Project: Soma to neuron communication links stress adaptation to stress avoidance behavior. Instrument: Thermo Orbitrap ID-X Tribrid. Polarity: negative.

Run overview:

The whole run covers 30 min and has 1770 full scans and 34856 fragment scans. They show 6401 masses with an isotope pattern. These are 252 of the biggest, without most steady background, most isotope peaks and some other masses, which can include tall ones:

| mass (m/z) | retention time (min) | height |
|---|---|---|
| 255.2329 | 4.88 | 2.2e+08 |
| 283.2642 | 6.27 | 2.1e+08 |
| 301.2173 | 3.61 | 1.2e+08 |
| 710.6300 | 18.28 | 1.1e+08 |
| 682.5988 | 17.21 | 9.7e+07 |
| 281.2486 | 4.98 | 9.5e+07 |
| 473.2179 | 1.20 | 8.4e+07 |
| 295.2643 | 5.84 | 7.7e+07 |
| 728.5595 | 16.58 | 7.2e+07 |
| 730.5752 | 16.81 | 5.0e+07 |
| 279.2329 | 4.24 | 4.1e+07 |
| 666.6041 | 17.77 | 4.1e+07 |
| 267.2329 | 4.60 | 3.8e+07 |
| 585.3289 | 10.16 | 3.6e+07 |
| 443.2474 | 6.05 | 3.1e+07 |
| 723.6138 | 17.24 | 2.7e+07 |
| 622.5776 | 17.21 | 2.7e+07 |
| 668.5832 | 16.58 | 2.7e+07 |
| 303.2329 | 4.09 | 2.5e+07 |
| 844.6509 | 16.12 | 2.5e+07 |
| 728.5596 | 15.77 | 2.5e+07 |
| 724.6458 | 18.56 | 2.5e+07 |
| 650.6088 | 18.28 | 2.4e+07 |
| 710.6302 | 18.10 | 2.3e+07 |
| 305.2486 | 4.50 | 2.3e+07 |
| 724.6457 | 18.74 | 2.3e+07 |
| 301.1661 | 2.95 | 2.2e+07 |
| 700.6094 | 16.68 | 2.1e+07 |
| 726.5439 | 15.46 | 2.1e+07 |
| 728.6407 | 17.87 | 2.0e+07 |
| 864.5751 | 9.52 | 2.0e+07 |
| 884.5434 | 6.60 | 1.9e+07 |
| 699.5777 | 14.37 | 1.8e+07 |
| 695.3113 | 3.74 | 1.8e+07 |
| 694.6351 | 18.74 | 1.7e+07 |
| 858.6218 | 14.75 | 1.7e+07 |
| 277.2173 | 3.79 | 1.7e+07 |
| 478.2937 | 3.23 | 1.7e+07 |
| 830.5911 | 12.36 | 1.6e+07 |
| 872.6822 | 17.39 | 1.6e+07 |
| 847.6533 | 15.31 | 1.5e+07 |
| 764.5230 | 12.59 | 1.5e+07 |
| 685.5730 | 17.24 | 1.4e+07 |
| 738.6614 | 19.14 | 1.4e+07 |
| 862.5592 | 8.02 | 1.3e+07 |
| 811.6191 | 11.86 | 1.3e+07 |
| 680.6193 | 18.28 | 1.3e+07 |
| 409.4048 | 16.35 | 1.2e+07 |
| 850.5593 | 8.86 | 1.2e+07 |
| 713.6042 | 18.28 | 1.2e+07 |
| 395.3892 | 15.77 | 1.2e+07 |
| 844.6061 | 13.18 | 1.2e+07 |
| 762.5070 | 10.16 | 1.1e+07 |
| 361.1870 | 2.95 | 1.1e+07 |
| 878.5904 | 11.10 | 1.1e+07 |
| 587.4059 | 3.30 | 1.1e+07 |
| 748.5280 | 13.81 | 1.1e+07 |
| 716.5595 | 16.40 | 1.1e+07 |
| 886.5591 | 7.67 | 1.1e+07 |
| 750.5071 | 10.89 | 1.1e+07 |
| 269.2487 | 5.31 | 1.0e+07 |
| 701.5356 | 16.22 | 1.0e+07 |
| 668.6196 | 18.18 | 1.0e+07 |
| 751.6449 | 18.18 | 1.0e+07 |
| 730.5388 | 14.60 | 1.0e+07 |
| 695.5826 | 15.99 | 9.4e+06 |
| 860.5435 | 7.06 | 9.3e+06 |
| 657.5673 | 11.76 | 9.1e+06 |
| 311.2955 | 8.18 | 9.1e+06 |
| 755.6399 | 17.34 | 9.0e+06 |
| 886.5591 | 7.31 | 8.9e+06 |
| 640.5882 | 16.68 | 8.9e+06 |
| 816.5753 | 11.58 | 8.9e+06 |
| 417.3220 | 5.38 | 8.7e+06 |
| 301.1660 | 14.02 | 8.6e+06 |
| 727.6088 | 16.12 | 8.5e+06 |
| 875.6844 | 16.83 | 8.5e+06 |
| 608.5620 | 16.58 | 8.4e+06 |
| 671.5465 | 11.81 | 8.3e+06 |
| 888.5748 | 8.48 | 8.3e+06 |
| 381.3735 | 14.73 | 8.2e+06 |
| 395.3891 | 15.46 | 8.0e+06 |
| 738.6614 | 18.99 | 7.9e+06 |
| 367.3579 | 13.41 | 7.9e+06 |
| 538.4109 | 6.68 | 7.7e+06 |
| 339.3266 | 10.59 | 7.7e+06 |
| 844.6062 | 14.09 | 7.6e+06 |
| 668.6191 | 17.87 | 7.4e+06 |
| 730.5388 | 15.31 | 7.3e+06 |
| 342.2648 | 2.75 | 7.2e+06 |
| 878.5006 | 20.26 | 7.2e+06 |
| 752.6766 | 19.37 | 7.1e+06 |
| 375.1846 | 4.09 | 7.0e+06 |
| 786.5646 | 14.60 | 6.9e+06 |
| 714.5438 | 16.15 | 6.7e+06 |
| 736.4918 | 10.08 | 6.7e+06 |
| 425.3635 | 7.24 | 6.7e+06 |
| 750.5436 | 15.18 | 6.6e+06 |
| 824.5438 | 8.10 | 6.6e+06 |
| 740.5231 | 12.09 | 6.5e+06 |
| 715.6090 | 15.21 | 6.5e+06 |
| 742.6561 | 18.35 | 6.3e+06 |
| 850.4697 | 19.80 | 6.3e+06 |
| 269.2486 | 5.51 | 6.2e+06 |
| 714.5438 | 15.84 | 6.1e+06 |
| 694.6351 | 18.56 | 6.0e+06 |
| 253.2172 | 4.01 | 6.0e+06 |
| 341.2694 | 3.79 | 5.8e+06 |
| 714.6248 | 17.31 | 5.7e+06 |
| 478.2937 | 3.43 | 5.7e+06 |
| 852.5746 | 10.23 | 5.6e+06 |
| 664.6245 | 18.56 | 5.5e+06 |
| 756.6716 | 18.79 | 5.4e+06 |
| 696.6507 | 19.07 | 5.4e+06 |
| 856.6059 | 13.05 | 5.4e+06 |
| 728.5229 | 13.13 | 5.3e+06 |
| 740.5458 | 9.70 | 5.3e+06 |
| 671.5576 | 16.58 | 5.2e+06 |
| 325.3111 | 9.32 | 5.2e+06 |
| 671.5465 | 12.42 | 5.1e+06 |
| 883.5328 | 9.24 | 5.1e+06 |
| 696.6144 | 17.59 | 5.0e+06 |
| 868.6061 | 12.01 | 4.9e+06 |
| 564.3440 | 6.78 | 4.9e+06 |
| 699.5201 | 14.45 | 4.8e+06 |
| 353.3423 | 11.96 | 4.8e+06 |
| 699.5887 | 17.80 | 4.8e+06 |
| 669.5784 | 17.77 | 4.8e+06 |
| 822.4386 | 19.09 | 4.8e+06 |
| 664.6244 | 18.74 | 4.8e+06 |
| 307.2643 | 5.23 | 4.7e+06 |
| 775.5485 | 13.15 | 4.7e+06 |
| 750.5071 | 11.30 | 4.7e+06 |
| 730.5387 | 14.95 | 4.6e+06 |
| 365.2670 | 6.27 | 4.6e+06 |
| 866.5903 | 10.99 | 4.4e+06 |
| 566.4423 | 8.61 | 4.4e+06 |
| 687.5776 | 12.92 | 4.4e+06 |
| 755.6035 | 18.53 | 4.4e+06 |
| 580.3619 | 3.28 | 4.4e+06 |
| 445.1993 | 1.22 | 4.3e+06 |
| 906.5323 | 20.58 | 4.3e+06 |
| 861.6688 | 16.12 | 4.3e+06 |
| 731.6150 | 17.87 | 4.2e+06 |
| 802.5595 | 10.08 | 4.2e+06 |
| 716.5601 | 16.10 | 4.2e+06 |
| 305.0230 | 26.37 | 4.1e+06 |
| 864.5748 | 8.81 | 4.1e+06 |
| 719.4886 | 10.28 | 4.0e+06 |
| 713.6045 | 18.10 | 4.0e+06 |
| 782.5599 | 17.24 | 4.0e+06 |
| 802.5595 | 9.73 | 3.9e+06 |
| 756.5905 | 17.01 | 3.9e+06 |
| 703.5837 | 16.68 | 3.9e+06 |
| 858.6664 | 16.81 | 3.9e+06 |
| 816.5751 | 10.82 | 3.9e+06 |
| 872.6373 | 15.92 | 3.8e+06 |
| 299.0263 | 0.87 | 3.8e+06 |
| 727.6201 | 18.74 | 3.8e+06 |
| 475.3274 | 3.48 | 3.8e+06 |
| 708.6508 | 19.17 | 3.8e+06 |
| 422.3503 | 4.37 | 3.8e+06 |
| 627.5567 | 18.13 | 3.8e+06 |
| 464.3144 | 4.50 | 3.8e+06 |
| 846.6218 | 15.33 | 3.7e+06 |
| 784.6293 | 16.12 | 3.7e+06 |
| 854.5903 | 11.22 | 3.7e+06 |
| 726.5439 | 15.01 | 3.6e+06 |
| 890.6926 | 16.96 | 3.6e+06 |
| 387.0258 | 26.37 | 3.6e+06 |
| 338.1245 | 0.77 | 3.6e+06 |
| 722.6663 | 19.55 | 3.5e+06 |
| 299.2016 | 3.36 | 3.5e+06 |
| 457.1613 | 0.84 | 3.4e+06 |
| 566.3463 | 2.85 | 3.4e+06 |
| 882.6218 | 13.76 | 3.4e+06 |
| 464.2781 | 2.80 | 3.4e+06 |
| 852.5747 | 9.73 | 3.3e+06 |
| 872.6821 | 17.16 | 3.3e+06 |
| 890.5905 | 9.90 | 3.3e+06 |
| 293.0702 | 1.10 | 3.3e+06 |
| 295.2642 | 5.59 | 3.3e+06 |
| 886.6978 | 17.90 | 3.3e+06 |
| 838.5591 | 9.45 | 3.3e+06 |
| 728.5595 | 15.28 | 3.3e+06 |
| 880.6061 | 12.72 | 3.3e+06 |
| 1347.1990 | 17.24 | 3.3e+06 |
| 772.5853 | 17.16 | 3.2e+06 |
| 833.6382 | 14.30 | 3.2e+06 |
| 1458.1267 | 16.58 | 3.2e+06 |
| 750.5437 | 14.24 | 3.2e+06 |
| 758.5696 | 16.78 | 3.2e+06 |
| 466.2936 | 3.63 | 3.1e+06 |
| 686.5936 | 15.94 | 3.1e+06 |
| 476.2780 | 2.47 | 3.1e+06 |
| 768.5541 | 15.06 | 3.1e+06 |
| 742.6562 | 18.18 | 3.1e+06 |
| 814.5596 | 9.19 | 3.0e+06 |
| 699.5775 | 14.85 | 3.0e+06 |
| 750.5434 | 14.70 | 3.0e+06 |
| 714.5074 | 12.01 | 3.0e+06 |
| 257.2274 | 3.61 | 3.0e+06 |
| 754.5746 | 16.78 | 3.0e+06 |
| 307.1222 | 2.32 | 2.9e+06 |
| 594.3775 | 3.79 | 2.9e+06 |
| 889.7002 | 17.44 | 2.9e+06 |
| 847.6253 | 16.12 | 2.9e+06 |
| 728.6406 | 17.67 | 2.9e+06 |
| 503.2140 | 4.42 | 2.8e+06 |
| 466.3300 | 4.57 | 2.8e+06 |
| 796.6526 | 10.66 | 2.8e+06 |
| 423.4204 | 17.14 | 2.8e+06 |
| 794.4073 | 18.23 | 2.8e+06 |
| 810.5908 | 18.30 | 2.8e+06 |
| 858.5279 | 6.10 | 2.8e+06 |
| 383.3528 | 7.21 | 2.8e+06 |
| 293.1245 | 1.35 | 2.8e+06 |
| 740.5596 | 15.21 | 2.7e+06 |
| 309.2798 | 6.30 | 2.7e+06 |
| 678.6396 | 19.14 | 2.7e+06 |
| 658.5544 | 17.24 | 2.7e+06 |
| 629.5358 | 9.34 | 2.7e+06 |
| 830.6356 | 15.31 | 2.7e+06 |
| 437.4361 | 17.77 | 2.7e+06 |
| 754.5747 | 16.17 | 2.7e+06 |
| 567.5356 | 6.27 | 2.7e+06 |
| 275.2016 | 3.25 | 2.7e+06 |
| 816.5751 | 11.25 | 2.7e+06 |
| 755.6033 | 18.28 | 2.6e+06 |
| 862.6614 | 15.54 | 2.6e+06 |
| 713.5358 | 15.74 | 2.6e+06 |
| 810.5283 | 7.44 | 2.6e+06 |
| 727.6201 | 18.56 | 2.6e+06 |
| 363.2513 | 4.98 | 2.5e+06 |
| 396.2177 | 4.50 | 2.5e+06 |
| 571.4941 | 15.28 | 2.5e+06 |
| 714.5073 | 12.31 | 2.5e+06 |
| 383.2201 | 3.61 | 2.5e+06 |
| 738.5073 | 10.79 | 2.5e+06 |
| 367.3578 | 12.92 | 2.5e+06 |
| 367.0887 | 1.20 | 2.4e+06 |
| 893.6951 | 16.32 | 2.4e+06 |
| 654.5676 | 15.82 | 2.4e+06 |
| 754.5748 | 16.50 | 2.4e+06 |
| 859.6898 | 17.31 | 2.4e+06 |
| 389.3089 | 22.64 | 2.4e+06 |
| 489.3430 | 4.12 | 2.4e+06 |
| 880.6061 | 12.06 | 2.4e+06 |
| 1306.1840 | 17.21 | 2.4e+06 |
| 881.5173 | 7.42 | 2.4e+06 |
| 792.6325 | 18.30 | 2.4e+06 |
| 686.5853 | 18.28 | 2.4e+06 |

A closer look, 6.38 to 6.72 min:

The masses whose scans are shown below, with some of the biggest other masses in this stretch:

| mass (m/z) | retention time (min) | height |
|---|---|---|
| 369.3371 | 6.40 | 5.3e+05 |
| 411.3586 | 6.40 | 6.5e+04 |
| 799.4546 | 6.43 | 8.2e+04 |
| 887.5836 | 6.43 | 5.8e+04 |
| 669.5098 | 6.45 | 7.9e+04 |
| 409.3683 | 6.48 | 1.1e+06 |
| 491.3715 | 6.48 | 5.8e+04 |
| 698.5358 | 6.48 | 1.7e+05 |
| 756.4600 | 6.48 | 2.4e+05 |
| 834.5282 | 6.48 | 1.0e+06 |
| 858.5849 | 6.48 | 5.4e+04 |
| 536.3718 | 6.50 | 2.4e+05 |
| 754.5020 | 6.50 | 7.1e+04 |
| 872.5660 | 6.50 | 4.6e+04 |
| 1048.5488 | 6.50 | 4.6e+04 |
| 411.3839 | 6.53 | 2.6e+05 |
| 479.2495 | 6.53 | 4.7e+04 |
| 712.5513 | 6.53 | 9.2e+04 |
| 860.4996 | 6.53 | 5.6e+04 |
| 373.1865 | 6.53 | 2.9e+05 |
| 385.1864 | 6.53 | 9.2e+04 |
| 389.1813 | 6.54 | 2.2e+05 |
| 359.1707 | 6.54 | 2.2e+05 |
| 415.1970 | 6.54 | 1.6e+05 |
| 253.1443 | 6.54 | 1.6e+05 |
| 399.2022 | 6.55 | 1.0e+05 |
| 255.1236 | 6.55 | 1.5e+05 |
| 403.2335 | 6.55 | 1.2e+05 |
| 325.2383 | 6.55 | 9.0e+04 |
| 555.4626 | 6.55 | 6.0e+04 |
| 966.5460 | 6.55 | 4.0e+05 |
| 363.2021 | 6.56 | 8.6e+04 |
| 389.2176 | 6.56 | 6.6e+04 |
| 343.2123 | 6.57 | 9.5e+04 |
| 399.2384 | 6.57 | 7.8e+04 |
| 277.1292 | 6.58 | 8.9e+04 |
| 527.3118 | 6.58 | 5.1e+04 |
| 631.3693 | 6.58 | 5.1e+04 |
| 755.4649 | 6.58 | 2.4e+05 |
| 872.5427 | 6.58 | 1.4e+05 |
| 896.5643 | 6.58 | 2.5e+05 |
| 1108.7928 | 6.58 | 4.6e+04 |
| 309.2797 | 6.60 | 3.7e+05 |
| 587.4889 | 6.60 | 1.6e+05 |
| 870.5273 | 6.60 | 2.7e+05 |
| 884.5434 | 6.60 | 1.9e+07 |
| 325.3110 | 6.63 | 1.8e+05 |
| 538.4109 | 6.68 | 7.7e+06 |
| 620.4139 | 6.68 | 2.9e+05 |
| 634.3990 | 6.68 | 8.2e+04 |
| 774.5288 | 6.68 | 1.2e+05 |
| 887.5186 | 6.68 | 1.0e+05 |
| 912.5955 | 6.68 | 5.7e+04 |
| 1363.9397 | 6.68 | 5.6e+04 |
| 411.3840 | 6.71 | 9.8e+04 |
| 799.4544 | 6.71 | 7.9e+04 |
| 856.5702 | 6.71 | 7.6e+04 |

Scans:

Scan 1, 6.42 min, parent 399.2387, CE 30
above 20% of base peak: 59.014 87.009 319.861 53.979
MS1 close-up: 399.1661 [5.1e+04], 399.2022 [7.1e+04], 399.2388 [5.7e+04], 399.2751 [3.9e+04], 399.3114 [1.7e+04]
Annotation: Ion formula C21H35O7-; adduct and structure open. Confidence 0.94.
Peak assignments:
  m/z 59.014 C2H3O2-
  m/z 87.009 C3H3O3-

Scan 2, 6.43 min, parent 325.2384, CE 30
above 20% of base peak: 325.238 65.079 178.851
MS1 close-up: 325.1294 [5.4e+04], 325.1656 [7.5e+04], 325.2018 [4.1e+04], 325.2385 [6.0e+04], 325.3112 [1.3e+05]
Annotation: Ion formula probably C19H33O4-. A better scan would help confirm this. The spectrum may be mixed.

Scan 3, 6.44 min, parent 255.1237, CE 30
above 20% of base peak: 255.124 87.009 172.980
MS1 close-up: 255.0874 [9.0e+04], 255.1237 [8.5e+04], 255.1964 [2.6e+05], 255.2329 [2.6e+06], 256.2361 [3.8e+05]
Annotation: Ion formula C13H19O5-; adduct and structure open. A better scan would help confirm this. Confidence 0.96. The spectrum may be mixed.
Peak assignments:
  m/z 87.009 C3H3O3-
  m/z 255.124 precursor

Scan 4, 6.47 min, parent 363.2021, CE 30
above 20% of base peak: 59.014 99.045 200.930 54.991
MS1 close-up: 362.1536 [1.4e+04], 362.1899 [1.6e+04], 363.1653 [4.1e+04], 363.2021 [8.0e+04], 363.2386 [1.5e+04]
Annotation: Ion formula probably C17H31O8-. Confidence 0.89. The spectrum may be mixed.
Peak assignments:
  m/z 59.014 C2H3O2-
  m/z 99.045 C5H7O2-

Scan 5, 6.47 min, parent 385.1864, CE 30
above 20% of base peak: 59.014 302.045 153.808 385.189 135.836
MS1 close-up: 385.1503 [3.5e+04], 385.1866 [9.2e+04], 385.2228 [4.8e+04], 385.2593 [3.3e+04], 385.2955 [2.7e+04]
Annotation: Ion formula C19H29O8-; adduct and structure open. A better scan would help confirm this. The spectrum may be mixed.

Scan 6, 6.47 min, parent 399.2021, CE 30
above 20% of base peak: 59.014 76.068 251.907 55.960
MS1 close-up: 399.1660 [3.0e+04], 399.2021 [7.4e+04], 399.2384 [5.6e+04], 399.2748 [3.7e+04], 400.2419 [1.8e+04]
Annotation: Ion formula probably C20H31O8-. Confidence 0.72. The spectrum may be mixed.
Peak assignments:
  m/z 59.014 C2H3O2-

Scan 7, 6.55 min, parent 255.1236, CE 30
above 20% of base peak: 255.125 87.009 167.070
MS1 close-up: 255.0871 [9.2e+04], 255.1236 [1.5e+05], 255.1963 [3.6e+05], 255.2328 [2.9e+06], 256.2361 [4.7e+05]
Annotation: Ion formula C13H19O5-; adduct and structure open. Another ion of the same compound would help confirm this. Confidence 0.98.
Peak assignments:
  m/z 87.009 C3H3O3-
  m/z 167.070 C9H11O3- loss of C4H8O2
  m/z 255.125 precursor

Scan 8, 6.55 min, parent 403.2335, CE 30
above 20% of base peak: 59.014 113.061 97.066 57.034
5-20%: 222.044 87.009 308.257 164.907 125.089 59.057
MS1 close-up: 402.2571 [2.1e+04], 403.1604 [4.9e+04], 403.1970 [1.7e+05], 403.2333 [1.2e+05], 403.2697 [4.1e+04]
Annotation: Ion formula C20H35O8-; adduct and structure open. Confidence 0.99.
Peak assignments:
  m/z 57.034 C3H5O-
  m/z 59.014 C2H3O2-
  m/z 87.009 C3H3O3-
  m/z 97.066 C6H9O-
  m/z 113.061 C6H9O2-

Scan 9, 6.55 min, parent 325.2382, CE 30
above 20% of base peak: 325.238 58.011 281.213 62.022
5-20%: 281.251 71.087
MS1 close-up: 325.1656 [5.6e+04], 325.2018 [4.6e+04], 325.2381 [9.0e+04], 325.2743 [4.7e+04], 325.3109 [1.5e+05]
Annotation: Ion formula probably C19H33O4-. The spectrum may be mixed.

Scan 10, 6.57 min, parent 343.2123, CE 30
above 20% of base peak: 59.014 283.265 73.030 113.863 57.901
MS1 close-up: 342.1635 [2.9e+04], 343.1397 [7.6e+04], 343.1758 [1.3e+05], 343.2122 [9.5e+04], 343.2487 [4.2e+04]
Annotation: Ion formula C18H31O6-; adduct and structure open. Confidence 0.98.
Peak assignments:
  m/z 59.014 C2H3O2-
  m/z 73.030 C3H5O2-

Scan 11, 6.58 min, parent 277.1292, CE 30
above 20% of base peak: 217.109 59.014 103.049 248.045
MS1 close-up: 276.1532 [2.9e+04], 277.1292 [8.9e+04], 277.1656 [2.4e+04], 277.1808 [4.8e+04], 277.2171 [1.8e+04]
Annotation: Ion formula C12H21O7-; adduct and structure open. Confidence 0.92.
Peak assignments:
  m/z 59.014 C2H3O2-
  m/z 217.109 C10H17O5- loss of C2H4O2

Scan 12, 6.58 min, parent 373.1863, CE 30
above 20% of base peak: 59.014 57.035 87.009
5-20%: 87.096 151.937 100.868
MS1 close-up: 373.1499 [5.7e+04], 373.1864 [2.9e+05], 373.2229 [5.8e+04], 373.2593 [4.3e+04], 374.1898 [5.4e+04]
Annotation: Ion formula C18H29O8-; adduct and structure open. Confidence 0.98.
Peak assignments:
  m/z 57.035 C3H5O-
  m/z 59.014 C2H3O2-
  m/z 87.009 C3H3O3-

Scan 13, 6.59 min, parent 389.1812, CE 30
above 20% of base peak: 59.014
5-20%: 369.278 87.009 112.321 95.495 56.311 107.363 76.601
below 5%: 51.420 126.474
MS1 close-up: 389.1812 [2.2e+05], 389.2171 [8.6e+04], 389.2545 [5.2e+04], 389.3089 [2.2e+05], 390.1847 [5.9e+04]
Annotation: Ion formula probably C18H29O9-. Confidence 0.67. The spectrum may be mixed.
Peak assignments:
  m/z 59.014 C2H3O2-
  m/z 87.009 C3H3O3-

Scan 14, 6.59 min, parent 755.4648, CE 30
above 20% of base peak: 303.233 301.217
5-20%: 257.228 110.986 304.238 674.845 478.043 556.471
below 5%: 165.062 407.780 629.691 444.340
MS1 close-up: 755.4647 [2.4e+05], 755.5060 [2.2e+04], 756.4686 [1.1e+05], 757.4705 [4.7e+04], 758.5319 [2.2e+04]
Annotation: Likely formula C44H69O8P ([M-H]-, ion C44H68O8P-). Confidence 0.99. Class: Glycerophospholipids.
Peak assignments:
  m/z 110.986 CH4O4P-
  m/z 257.228 C19H29-
  m/z 301.217 C20H29O2-
  m/z 303.233 C20H31O2-
Possible structures for C44H69O8P [M-H]- (probability):
  CCC=CCC=CCC=CCC=CCC=CCCCC(=O)OC(COC(=O)CCCC=CCC=CCC=CCC=CCCCCC)COP(=O)(O)OC (in silico) 0.15
  other 0.85

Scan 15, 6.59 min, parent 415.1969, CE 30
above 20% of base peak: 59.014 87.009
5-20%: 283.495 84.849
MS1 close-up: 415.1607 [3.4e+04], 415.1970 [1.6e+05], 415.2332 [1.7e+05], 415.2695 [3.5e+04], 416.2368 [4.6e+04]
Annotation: Ion formula C20H31O9-; adduct and structure open. Confidence 0.96. The spectrum may be mixed.
Peak assignments:
  m/z 59.014 C2H3O2-
  m/z 87.009 C3H3O3-

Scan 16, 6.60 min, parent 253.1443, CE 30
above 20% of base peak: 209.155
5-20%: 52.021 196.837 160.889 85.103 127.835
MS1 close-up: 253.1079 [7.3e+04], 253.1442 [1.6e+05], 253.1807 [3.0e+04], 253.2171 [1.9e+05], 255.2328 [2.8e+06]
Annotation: Likely formula C14H22O4 ([M-H]-, ion C14H21O4-). Confidence 0.95.
Peak assignments:
  m/z 85.103 C6H13-
  m/z 209.155 C13H21O2- loss of CO2
Possible structures for C14H22O4 [M-H]- (probability):
  C=C1C(=O)OC(CCCCCCCC)C1C(=O)O 0.26
  4-methyl-2-octyl-5-oxo-2H-furan-3-carboxylic acid, CCCCCCCCC1OC(=O)C(C)=C1C(=O)O 0.03
  other 0.71

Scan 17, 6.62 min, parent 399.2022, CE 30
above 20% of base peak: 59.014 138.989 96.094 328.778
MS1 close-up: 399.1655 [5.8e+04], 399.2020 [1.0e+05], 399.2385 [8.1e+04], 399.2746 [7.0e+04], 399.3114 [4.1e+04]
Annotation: Ion formula probably C20H31O8-. Confidence 0.69. The spectrum may be mixed.
Peak assignments:
  m/z 59.014 C2H3O2-

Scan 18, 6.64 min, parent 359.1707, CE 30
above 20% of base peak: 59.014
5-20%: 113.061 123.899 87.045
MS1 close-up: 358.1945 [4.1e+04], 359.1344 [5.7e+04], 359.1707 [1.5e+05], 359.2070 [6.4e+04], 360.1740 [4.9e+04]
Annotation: Ion formula probably C17H27O8-. Confidence 0.88.
Peak assignments:
  m/z 59.014 C2H3O2-
  m/z 87.045 C4H7O2-
  m/z 113.061 C6H9O2-

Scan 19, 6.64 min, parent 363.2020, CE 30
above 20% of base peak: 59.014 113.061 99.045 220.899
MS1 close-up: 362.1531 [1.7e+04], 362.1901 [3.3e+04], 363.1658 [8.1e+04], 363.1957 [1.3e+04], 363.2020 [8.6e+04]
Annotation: Ion formula C17H31O8-; adduct and structure open. Confidence 0.97.
Peak assignments:
  m/z 59.014 C2H3O2-
  m/z 99.045 C5H7O2-
  m/z 113.061 C6H9O2-

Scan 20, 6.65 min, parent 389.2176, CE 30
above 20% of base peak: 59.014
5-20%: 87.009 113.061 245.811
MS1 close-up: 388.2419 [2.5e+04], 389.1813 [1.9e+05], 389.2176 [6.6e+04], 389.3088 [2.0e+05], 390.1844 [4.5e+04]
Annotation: Ion formula C19H33O8-; adduct and structure open. Confidence 0.95.
Peak assignments:
  m/z 59.014 C2H3O2-
  m/z 87.009 C3H3O3-
  m/z 113.061 C6H9O2-

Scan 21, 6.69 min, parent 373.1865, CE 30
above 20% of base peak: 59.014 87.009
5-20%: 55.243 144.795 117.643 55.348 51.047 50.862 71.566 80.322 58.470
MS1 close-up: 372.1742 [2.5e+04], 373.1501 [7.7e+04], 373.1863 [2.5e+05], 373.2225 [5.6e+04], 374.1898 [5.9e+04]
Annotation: Ion formula C18H29O8-; adduct and structure open. Much of the strong signal is not assigned to this ion.

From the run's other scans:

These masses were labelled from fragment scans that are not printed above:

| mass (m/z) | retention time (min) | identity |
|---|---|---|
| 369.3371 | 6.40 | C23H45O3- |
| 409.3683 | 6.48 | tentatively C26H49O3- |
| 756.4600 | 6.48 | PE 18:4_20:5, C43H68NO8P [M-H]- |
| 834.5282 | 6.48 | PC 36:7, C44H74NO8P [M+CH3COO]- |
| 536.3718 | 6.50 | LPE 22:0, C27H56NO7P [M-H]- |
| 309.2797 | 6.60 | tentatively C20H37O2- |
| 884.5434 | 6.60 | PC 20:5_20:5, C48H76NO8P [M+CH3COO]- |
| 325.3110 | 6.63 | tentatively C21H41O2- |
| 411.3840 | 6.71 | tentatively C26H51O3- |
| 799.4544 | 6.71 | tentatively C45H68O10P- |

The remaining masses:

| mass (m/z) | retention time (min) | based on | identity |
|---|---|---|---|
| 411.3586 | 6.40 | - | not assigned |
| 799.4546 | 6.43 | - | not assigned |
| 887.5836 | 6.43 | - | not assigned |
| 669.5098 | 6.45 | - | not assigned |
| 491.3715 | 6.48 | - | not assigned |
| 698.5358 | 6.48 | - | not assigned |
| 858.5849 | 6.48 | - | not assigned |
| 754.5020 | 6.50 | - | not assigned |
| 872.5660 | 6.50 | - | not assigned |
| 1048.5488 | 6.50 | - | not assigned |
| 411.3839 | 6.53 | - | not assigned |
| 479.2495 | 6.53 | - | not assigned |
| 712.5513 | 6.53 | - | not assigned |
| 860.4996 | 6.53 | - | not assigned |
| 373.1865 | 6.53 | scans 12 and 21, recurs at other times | C18H29O8- (perhaps background, or a peak's tail) |
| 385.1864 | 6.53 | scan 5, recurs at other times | probably C19H29O8- (the spectrum may be mixed) (perhaps background, or a peak's tail) |
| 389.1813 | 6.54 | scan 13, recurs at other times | tentatively C18H29O9- (the spectrum may be mixed) (perhaps background, or a peak's tail) |
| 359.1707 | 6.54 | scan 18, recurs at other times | tentatively C17H27O8- (perhaps background, or a peak's tail) |
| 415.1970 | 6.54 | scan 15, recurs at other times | C20H31O9- (the spectrum may be mixed) (perhaps background, or a peak's tail) |
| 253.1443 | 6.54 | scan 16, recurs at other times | probably C14H22O4 [M-H]- (perhaps background, or a peak's tail) |
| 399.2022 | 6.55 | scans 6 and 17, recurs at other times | tentatively C20H31O8- (the spectrum may be mixed) (perhaps background, or a peak's tail) |
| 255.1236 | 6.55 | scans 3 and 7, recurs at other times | probably C13H19O5- (the spectrum may be mixed) (perhaps background, or a peak's tail) |
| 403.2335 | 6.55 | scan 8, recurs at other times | C20H35O8- (perhaps background, or a peak's tail) |
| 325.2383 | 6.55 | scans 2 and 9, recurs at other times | tentatively C19H33O4- (the spectrum may be mixed) (perhaps background, or a peak's tail) |
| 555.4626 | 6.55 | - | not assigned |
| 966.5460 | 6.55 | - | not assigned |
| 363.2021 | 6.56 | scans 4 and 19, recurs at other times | tentatively C17H31O8- (the spectrum may be mixed) (perhaps background, or a peak's tail) |
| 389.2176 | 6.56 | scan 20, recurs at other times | C19H33O8- (perhaps background, or a peak's tail) |
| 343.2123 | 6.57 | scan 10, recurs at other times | C18H31O6- (perhaps background, or a peak's tail) |
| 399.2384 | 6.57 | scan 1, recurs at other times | C21H35O7- (perhaps background, or a peak's tail) |
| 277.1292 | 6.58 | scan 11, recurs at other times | C12H21O7- (perhaps background, or a peak's tail) |
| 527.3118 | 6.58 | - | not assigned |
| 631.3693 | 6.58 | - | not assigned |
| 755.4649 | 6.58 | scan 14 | probably C44H69O8P [M-H]- |
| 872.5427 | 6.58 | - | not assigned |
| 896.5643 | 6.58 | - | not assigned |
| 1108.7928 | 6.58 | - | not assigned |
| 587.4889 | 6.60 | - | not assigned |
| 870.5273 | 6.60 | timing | probably [M+HCOO]- of the molecule that gives 884.5434 (PC 20:5_20:5) |
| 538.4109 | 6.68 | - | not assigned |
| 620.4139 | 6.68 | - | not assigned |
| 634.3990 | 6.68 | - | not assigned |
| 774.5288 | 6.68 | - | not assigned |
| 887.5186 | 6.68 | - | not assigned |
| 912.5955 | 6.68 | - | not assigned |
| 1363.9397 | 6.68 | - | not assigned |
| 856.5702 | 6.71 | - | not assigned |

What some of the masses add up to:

- At 6.60 min, 2 masses probably come from one molecule, PC 20:5_20:5 (C48H76NO8P): 884.5434 [M+CH3COO]- and 870.5273 [M+HCOO]-.